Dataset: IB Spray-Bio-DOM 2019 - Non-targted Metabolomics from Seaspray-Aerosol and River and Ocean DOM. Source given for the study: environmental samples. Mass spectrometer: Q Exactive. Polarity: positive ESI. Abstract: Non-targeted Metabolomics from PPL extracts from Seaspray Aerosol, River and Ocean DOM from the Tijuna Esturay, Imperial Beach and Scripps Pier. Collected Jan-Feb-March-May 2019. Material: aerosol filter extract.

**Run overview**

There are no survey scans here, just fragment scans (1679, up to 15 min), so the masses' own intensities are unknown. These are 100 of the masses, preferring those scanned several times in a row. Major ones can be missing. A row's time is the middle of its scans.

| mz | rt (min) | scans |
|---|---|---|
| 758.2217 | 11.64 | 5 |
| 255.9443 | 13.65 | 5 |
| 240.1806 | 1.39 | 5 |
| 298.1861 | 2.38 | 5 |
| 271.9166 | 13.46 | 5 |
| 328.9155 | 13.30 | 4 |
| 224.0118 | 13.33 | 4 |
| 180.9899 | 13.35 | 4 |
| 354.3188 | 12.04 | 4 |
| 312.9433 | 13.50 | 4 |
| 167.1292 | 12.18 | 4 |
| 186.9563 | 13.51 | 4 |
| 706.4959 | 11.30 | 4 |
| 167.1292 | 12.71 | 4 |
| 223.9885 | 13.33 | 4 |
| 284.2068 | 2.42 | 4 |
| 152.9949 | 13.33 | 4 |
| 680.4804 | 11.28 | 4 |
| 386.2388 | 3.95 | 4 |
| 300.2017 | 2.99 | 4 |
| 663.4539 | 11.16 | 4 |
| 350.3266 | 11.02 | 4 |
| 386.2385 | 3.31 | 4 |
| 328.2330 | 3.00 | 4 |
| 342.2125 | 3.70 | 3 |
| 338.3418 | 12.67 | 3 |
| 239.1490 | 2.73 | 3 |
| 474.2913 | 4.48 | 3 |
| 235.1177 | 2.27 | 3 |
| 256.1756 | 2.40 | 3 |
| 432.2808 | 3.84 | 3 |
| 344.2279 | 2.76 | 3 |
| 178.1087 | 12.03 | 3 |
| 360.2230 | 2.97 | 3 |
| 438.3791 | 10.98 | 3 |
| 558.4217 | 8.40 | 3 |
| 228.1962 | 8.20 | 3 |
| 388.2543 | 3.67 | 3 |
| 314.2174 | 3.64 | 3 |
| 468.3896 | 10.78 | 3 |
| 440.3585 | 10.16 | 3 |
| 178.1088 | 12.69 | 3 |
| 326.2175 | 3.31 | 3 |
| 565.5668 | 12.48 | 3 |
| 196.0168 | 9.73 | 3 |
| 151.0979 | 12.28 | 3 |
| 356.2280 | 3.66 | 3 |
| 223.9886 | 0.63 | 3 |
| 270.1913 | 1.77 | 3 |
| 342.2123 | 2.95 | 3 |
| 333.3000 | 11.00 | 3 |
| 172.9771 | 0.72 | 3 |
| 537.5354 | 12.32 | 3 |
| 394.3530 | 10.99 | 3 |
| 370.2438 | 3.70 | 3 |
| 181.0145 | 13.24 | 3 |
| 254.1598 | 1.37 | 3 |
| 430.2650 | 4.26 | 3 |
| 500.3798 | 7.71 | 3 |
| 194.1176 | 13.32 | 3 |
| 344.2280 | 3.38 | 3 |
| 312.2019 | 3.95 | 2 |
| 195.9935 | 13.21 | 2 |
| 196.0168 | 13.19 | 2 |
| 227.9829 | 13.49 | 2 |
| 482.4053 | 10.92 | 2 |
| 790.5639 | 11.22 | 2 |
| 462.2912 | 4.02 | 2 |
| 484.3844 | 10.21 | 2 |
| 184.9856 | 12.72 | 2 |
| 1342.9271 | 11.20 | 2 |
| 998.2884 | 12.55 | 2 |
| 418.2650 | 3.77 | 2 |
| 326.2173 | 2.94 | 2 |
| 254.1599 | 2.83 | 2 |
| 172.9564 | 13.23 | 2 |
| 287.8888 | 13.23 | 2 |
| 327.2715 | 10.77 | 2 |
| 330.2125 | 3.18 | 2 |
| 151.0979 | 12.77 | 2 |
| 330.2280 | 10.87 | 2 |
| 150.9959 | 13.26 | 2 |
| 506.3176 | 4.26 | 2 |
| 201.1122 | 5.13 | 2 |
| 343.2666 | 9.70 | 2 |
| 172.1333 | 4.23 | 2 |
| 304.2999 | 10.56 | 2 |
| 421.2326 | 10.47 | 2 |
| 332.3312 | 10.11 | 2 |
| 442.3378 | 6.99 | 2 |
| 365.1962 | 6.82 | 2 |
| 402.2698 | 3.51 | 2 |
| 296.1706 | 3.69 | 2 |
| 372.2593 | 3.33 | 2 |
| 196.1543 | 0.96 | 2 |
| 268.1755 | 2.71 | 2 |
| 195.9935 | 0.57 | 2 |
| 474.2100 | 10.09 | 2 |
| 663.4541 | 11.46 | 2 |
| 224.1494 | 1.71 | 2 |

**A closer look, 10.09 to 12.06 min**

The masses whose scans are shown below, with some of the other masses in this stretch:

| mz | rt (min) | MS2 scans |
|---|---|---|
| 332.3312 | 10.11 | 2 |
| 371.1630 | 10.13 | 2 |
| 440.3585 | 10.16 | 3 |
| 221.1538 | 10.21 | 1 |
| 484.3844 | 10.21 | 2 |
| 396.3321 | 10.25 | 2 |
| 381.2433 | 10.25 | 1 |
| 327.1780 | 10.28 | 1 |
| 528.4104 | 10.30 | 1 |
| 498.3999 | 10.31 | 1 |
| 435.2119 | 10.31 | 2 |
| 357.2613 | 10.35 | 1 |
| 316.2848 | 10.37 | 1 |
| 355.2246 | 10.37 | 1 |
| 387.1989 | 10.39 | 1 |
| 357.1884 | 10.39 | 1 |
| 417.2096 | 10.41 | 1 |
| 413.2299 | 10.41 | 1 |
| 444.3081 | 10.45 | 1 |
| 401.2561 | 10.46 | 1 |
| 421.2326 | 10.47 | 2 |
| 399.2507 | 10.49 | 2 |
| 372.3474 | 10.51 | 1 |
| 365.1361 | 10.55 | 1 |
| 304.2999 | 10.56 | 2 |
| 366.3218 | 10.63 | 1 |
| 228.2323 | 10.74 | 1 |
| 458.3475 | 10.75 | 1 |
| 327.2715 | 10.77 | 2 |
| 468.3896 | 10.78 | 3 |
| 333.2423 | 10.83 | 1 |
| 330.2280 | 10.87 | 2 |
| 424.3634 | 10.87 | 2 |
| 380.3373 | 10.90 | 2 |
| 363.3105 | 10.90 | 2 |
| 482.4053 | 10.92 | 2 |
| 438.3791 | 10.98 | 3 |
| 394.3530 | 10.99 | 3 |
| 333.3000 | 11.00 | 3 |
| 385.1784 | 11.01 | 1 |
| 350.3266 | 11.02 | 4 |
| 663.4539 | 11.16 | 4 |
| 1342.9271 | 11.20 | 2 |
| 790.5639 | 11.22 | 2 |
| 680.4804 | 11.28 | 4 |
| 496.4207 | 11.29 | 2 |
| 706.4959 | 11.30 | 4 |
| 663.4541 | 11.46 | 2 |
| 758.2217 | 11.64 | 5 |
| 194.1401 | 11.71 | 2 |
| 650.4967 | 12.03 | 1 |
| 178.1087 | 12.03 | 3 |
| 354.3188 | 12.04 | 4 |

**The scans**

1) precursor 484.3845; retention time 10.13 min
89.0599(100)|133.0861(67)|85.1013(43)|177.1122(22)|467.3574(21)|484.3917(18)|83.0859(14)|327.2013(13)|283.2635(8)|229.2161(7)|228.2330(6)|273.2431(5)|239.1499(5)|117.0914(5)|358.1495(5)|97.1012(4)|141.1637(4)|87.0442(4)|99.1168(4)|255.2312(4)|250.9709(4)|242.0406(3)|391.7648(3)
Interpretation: [M+NH4]+ of C24H50O8; a weak lead is CCCCCCCCCCOCCOCCOCCOCCOCCOCCOCCO or something close to it.
Peak formulas, by exact mass: m/z 83.0859 C6H11+; m/z 85.1013 C6H13+; m/z 87.0442 C4H7O2+; m/z 89.0599 C4H9O2+; m/z 97.1012 C7H13+; m/z 117.0914 C6H13O2+; m/z 133.0861 C6H13O3+; m/z 141.1637 C10H21+; m/z 177.1122 C8H17O4+; m/z 228.2330 C14H30NO+; m/z 229.2161 C14H29O2+; m/z 239.1499 C10H23O6+; m/z 327.2013 C14H31O8+; m/z 467.3574 C24H51O8+

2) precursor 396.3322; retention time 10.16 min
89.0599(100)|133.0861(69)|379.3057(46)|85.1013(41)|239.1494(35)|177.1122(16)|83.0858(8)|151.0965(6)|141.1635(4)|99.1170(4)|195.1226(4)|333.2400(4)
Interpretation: [M+NH4]+ of C20H42O6; a weak lead is 2-[2-[2-[2-(2-decoxyethoxy)ethoxy]ethoxy]ethoxy]ethanol, CCCCCCCCCCOCCOCCOCCOCCOCCO or something close to it.
Peak formulas, by exact mass: m/z 83.0858 C6H11+; m/z 85.1013 C6H13+; m/z 89.0599 C4H9O2+; m/z 99.1170 C7H15+; m/z 133.0861 C6H13O3+; m/z 141.1635 C10H21+; m/z 151.0965 C6H15O4+; m/z 177.1122 C8H17O4+; m/z 239.1494 C10H23O6+; m/z 379.3057 C20H43O6+

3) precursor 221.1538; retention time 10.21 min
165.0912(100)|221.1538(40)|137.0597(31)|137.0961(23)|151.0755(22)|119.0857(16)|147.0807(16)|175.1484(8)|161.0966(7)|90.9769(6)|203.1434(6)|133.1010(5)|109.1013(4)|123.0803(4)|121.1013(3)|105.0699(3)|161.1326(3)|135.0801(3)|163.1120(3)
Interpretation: [M+H]+ of C14H20O2; best candidate, uncertain: 2,6-Di-tert-butyl-1,4-benzoquinone, CC(C)(C)C1=CC(=O)C=C(C(C)(C)C)C1=O.
Ranked candidates for C14H20O2 [M+H]+: 62% 2,6-Di-tert-butyl-1,4-benzoquinone, CC(C)(C)C1=CC(=O)C=C(C(C)(C)C)C1=O; 7% CC(C)(C)C1=CC(=O)C(C(C)(C)C)=CC1=O; 6% 2,2,5,7,8-Pentamethyl-6-chromanol, Cc1c(C)c2c(c(C)c1O)CCC(C)(C)O2; 4% 2,6-di(butan-2-yl)cyclohexa-2,5-diene-1,4-dione, CCC(C)C1=CC(=O)C=C(C(C)CC)C1=O; 21% not listed
Peak formulas, by exact mass: m/z 109.1013 C8H13+; m/z 119.0857 C9H11+; m/z 133.1010 C10H13+; m/z 137.0597 C8H9O2+; m/z 137.0961 C9H13O+; m/z 147.0807 C10H11O+; m/z 151.0755 C9H11O2+; m/z 161.0966 C11H13O+; m/z 165.0912 C10H13O2+; m/z 175.1484 C13H19+; m/z 203.1434 C14H19O+; m/z 221.1538 C14H21O2+ precursor

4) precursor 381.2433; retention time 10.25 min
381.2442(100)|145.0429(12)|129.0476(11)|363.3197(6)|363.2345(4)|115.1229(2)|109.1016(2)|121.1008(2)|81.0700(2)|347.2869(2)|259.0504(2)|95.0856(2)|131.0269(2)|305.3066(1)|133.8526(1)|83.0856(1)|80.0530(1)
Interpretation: Small ions: 115.1229 C6H15N2+, 109.1016 C8H13+, 95.0856 C7H11+, 83.0856 C6H11+, 81.0700 C6H9+.

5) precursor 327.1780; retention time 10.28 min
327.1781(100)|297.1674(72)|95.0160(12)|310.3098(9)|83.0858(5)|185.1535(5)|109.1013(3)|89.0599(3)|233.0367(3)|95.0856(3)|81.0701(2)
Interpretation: Likely formula C15H28O6 ([M+Na]+, ion C15H28NaO6+).
Peak formulas, by exact mass: m/z 83.0858 C6H11+; m/z 89.0599 C4H9O2+; m/z 109.1013 C8H13+; m/z 185.1535 C11H21O2+; m/z 297.1674 C14H26NaO5+; m/z 327.1781 C15H28NaO6+ precursor

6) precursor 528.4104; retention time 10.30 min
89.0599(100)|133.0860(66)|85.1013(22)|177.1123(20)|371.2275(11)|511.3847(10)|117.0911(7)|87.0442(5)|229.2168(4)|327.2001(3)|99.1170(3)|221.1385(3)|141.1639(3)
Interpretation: [M+NH4]+ of C26H54O9; a weak lead is CCCCCCCCCCOCCOCCOCCOCCOCCOCCOCCOCCO or something close to it. Likely class: Organooxygen compounds.
Peak formulas, by exact mass: m/z 85.1013 C6H13+; m/z 87.0442 C4H7O2+; m/z 89.0599 C4H9O2+; m/z 117.0911 C6H13O2+; m/z 133.0860 C6H13O3+; m/z 177.1123 C8H17O4+; m/z 229.2168 C14H29O2+; m/z 371.2275 C16H35O9+; m/z 511.3847 C26H55O9+

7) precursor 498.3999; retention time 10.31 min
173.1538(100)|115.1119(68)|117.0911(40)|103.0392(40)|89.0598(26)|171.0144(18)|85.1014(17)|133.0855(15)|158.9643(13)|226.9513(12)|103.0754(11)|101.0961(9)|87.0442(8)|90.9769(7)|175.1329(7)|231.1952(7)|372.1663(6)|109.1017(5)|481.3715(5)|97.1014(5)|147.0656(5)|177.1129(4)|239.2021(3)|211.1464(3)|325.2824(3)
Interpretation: Likely formula C25H52O8 ([M+NH4]+, ion C25H56NO8+). Likely class: Organooxygen compounds.
Peak formulas, by exact mass: m/z 85.1014 C6H13+; m/z 87.0442 C4H7O2+; m/z 89.0598 C4H9O2+; m/z 97.1014 C7H13+; m/z 101.0961 C6H13O+; m/z 103.0392 C4H7O3+; m/z 103.0754 C5H11O2+; m/z 109.1017 C8H13+; m/z 115.1119 C7H15O+; m/z 117.0911 C6H13O2+; m/z 133.0855 C6H13O3+; m/z 147.0656 C6H11O4+; m/z 173.1538 C10H21O2+; m/z 175.1329 C9H19O3+; m/z 177.1129 C8H17O4+; m/z 231.1952 C13H27O3+

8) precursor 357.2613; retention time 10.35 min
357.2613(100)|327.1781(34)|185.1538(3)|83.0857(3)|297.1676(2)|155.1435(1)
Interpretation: Composition C18H38NaO5+; not identified further. This ion alone may not settle the call.

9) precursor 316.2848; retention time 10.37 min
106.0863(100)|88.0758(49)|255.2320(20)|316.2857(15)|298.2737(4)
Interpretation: [M+H]+ of C18H37NO3; probably N,N-bis(2-hydroxyethyl)tetradecanamide, CCCCCCCCCCCCCC(=O)N(CCO)CCO or a near isomer. Likely class: Fatty Acyls.
Peak formulas, by exact mass: m/z 88.0758 C4H10NO+; m/z 106.0863 C4H12NO2+; m/z 255.2320 C16H31O2+; m/z 316.2857 C18H38NO3+ precursor

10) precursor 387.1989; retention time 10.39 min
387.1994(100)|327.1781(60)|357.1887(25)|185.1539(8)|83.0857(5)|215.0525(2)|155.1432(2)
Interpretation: Ion formula probably C17H32NaO8+.
Peak formulas, by exact mass: m/z 83.0857 C6H11+; m/z 185.1539 C11H21O2+; m/z 327.1781 C15H28NaO6+; m/z 357.1887 C16H30NaO7+; m/z 387.1994 C17H32NaO8+ precursor

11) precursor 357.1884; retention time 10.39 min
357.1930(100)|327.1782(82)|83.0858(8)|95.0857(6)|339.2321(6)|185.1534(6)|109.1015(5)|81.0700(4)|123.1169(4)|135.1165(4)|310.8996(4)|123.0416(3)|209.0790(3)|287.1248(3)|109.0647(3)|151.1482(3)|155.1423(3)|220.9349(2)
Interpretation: Mass differences fit CH2O to 327.1782. Small ions: 109.1015 C8H13+, 95.0857 C7H11+, 83.0858 C6H11+, 81.0700 C6H9+. Candidate ion formulas, none certain: C22H29O2S+, score 0.42; C16H30NaO7+, score 0.12.

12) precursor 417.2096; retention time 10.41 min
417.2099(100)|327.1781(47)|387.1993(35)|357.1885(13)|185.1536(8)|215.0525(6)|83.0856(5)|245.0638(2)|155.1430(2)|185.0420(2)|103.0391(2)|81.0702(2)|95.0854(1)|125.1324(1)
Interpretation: Likely formula C18H34O9 ([M+Na]+, ion C18H34NaO9+). This ion alone may not settle the call.
Peak formulas, by exact mass: m/z 83.0856 C6H11+; m/z 103.0391 C4H7O3+; m/z 155.1430 C10H19O+; m/z 185.0420 C6H10NaO5+; m/z 185.1536 C11H21O2+; m/z 215.0525 C7H12NaO6+; m/z 245.0638 C8H14NaO7+; m/z 327.1781 C15H28NaO6+; m/z 357.1885 C16H30NaO7+; m/z 387.1993 C17H32NaO8+; m/z 417.2099 C18H34NaO9+ precursor

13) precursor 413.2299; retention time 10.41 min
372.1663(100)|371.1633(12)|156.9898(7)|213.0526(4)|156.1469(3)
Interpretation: Composition C18H38O8P+; not identified further. A better scan would help confirm this. Some main peaks are unassigned, so the spectrum may be mixed.

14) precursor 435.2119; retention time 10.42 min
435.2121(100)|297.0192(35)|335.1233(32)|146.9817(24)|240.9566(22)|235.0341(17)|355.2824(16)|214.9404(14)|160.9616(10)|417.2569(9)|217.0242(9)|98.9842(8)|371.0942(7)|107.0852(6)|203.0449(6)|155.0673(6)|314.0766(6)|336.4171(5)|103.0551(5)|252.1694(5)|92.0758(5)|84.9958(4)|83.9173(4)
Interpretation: Ion formula probably C18H37NaO8P+.
Ranked candidates for C18H37O8P [M+Na]+: 26% bis(2-butoxyethyl) 2-(4-oxobutoxy)ethyl phosphate, CCCCOCCOP(=O)(OCCOCCCC)OCCOCCCC=O; 74% not listed
Peak formulas, by exact mass: m/z 103.0551 C8H7+; m/z 107.0852 C8H11+; m/z 146.9817 C2H5NaO4P+; m/z 155.0673 C6H12NaO3+; m/z 160.9616 C2H3NaO5P+; m/z 203.0449 C6H13NaO4P+; m/z 217.0242 C6H11NaO5P+; m/z 235.0341 C6H13NaO6P+; m/z 335.1233 C12H25NaO7P+; m/z 435.2121 C18H37NaO8P+ precursor

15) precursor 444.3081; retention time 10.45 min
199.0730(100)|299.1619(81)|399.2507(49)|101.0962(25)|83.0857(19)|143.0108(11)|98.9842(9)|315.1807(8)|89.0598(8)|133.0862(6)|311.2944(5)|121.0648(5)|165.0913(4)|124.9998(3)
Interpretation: Likely formula C20H43O7P ([M+NH4]+, ion C20H47NO7P+).
Ranked candidates for C20H43O7P [M+NH4]+: 10% CCCCCCOCCOP(=O)(OCCOCCCC)OCCOCCCC (in silico); 90% not listed
Peak formulas, by exact mass: m/z 83.0857 C6H11+; m/z 89.0598 C4H9O2+; m/z 98.9842 H4O4P+; m/z 101.0962 C6H13O+; m/z 121.0648 C8H9O+; m/z 133.0862 C6H13O3+; m/z 143.0108 C2H8O5P+; m/z 165.0913 C10H13O2+; m/z 199.0730 C6H16O5P+; m/z 299.1619 C12H28O6P+; m/z 399.2507 C18H40O7P+

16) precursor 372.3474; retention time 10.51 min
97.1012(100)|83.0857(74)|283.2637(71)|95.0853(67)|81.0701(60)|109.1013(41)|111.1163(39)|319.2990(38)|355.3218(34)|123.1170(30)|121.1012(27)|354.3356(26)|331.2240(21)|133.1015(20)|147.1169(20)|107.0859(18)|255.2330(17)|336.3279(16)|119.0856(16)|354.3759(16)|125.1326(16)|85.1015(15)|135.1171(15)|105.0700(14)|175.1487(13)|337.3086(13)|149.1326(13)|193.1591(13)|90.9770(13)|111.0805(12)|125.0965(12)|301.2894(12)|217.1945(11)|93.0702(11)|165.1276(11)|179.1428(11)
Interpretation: Composition C22H46NO3+; not identified further.
Peak formulas, by exact mass: m/z 81.0701 C6H9+; m/z 83.0857 C6H11+; m/z 85.1015 C6H13+; m/z 93.0702 C7H9+; m/z 95.0853 C7H11+; m/z 97.1012 C7H13+; m/z 105.0700 C8H9+; m/z 107.0859 C8H11+; m/z 109.1013 C8H13+; m/z 111.0805 C7H11O+; m/z 111.1163 C8H15+; m/z 119.0856 C9H11+; m/z 121.1012 C9H13+; m/z 123.1170 C9H15+; m/z 125.0965 C8H13O+; m/z 125.1326 C9H17+; m/z 133.1015 C10H13+; m/z 135.1171 C10H15+; m/z 147.1169 C11H15+; m/z 149.1326 C11H17+; m/z 165.1276 C11H17O+; m/z 175.1487 C13H19+; m/z 179.1428 C12H19O+; m/z 193.1591 C13H21O+; m/z 255.2330 C16H31O2+; m/z 283.2637 C18H35O2+; m/z 301.2894 C22H37+; m/z 319.2990 C22H39O+; m/z 355.3218 C22H43O3+

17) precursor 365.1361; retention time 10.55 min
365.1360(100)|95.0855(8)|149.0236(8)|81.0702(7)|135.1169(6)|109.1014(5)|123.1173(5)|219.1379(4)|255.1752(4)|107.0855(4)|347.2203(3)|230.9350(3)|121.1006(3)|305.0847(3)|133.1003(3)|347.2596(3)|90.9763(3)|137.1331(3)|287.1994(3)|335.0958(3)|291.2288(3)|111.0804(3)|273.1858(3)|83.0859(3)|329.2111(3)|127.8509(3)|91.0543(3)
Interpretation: Likely formula C20H22O5 ([M+Na]+, ion C20H22NaO5+). A better scan would help confirm this.
Peak formulas, by exact mass: m/z 81.0702 C6H9+; m/z 83.0859 C6H11+; m/z 91.0543 C7H7+; m/z 95.0855 C7H11+; m/z 107.0855 C8H11+; m/z 109.1014 C8H13+; m/z 111.0804 C7H11O+; m/z 121.1006 C9H13+; m/z 123.1173 C9H15+; m/z 133.1003 C10H13+; m/z 135.1169 C10H15+; m/z 137.1331 C10H17+; m/z 149.0236 C8H5O3+; m/z 219.1379 C14H19O2+; m/z 365.1360 C20H22NaO5+ precursor

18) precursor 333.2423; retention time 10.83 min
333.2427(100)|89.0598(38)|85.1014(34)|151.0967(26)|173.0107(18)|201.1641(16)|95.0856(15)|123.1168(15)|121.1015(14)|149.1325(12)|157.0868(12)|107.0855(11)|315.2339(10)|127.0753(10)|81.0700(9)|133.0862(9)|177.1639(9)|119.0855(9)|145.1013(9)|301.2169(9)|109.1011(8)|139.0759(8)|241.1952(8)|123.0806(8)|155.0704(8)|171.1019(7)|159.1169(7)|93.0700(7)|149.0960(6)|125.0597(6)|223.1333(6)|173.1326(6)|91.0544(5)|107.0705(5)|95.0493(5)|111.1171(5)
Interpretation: Composition C21H33O3+; not identified further.
Ranked candidates for C21H32O3 [M+H]+: 6% COC(=O)CC1(C)CCC2(O1)C(C)=CCC1=C(C)C(C)CCC12C; 4% COC(=O)CC1(C)C=CC2(O1)C(C)=CCC1C(C)(C)CCCC12C (in silico); 90% not listed
Peak formulas, by exact mass: m/z 81.0700 C6H9+; m/z 85.1014 C6H13+; m/z 91.0544 C7H7+; m/z 93.0700 C7H9+; m/z 95.0493 C6H7O+; m/z 95.0856 C7H11+; m/z 107.0705 C4H11O3+; m/z 107.0855 C8H11+; m/z 109.1011 C8H13+; m/z 111.1171 C8H15+; m/z 119.0855 C9H11+; m/z 121.1015 C9H13+; m/z 123.0806 C8H11O+; m/z 123.1168 C9H15+; m/z 125.0597 C7H9O2+; m/z 127.0753 C7H11O2+; m/z 139.0759 C8H11O2+; m/z 145.1013 C11H13+; m/z 149.0960 C10H13O+; m/z 149.1325 C11H17+; m/z 155.0704 C8H11O3+; m/z 157.0868 C8H13O3+; m/z 159.1169 C12H15+; m/z 171.1019 C9H15O3+; m/z 173.1326 C13H17+; m/z 177.1639 C13H21+; m/z 201.1641 C15H21+; m/z 223.1333 C13H19O3+; m/z 241.1952 C18H25+; m/z 301.2169 C20H29O2+; m/z 333.2427 C21H33O3+ precursor

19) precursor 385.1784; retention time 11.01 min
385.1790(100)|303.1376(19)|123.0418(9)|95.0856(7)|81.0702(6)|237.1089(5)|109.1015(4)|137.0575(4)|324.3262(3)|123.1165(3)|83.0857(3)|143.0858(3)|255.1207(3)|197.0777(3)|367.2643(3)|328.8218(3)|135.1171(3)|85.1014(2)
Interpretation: Small ions: 143.0858 C11H11+, 135.1171 C10H15+, 123.1165 C9H15+, 109.1015 C8H13+, 95.0856 C7H11+, 85.1014 C6H13+, 83.0857 C6H11+, 81.0702 C6H9+.

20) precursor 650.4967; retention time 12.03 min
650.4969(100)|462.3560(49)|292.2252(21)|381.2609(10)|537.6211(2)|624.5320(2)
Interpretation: Likely formula C36H69NO7 ([M+Na]+, ion C36H69NNaO7+).
Peak formulas, by exact mass: m/z 292.2252 C16H31NNaO2+; m/z 381.2609 C20H38NaO5+; m/z 462.3560 C26H49NNaO4+; m/z 650.4969 C36H69NNaO7+ precursor

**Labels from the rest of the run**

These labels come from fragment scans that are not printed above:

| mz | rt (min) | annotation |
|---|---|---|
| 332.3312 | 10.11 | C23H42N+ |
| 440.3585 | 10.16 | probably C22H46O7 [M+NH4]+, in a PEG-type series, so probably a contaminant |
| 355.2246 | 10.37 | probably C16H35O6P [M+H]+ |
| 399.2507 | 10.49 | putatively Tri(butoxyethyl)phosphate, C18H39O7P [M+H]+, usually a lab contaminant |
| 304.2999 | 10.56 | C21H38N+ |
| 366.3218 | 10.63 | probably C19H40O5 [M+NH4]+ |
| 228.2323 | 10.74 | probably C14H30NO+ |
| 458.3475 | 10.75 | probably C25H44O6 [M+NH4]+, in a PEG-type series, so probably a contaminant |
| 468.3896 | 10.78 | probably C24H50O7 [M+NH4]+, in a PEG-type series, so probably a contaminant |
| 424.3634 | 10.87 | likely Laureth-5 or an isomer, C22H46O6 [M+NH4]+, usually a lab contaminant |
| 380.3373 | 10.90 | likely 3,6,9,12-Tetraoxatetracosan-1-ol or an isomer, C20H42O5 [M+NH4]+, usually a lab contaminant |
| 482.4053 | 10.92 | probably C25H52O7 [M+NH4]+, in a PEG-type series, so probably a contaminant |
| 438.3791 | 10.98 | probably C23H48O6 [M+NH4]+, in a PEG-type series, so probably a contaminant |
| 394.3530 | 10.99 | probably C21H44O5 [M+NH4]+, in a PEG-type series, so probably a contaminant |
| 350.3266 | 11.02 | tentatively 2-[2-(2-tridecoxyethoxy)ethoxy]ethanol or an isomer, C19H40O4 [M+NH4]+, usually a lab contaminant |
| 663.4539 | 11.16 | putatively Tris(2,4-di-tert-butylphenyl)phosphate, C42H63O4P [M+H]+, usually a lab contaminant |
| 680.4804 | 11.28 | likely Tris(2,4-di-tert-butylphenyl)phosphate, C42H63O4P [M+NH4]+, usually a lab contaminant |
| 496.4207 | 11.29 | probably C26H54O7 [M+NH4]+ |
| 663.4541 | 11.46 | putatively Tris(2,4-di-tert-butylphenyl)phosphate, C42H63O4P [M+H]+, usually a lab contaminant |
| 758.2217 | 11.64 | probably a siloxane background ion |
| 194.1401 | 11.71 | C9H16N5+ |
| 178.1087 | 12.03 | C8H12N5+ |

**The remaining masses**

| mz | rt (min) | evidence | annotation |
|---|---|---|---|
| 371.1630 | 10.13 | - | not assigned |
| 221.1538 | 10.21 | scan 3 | tentatively 2,6-Di-tert-butyl-1,4-benzoquinone, C14H20O2 [M+H]+, usually a lab contaminant |
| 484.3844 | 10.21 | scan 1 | tentatively CCCCCCCCCCOCCOCCOCCOCCOCCOCCOCCO or an isomer, C24H50O8 [M+NH4]+, usually a lab contaminant |
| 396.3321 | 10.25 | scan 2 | tentatively 2-[2-[2-[2-(2-decoxyethoxy)ethoxy]ethoxy]ethoxy]ethanol or an isomer, C20H42O6 [M+NH4]+, usually a lab contaminant |
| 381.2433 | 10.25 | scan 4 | not assigned |
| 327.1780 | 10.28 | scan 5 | probably C15H28O6 [M+Na]+ |
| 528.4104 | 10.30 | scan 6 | tentatively CCCCCCCCCCOCCOCCOCCOCCOCCOCCOCCOCCO or an isomer, C26H54O9 [M+NH4]+, usually a lab contaminant |
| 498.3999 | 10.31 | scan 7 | probably C25H52O8 [M+NH4]+ |
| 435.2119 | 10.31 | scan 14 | tentatively C18H37NaO8P+ |
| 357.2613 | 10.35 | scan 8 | probably C18H38NaO5+ |
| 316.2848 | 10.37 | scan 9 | likely N,N-bis(2-hydroxyethyl)tetradecanamide or an isomer, C18H37NO3 [M+H]+, usually a lab contaminant |
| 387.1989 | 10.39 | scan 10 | tentatively C17H32NaO8+ |
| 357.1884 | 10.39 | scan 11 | not assigned |
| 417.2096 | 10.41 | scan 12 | probably C18H34O9 [M+Na]+ |
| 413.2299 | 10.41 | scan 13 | probably C18H38O8P+ (the spectrum may be mixed) |
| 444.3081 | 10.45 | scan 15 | probably C20H43O7P [M+NH4]+ |
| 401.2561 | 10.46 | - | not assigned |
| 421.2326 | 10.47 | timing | probably [M+Na]+ of the molecule that gives 399.2507 (putatively Tri(butoxyethyl)phosphate), usually a lab contaminant |
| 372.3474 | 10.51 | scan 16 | C22H46NO3+ |
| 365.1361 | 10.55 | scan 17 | probably C20H22O5 [M+Na]+ |
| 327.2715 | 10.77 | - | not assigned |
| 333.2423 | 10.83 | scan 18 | C21H33O3+ |
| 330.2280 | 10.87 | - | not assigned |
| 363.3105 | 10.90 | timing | probably [M+H]+ of the molecule that gives 380.3373 (likely 3,6,9,12-Tetraoxatetracosan-1-ol or an isomer), usually a lab contaminant |
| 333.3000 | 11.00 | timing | probably [M+H]+ of the molecule that gives 350.3266 (tentatively 2-[2-(2-tridecoxyethoxy)ethoxy]ethanol or an isomer), usually a lab contaminant |
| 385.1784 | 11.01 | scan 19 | not assigned |
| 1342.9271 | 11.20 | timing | probably [2M+NH4]+ of the molecule that gives 663.4539 (putatively Tris(2,4-di-tert-butylphenyl)phosphate), usually a lab contaminant |
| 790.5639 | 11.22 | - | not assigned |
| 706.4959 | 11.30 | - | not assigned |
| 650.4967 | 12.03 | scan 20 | probably C36H69NO7 [M+Na]+ |
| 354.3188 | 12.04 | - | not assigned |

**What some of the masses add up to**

- At 10.49 min, 2 masses probably come from one molecule, putatively Tri(butoxyethyl)phosphate (C18H39O7P), usually a lab contaminant: 399.2507 [M+H]+ and 421.2326 [M+Na]+.
- At 10.90 min, 2 masses probably come from one molecule, likely 3,6,9,12-Tetraoxatetracosan-1-ol or an isomer (C20H42O5), usually a lab contaminant: 380.3373 [M+NH4]+ and 363.3105 [M+H]+.
- At 11.02 min, 2 masses probably come from one molecule, tentatively 2-[2-(2-tridecoxyethoxy)ethoxy]ethanol or an isomer (C19H40O4), usually a lab contaminant: 350.3266 [M+NH4]+ and 333.3000 [M+H]+.
- At 11.16 min, 2 masses probably come from one molecule, putatively Tris(2,4-di-tert-butylphenyl)phosphate (C42H63O4P), usually a lab contaminant: 663.4539 [M+H]+ and 1342.9271 [2M+NH4]+.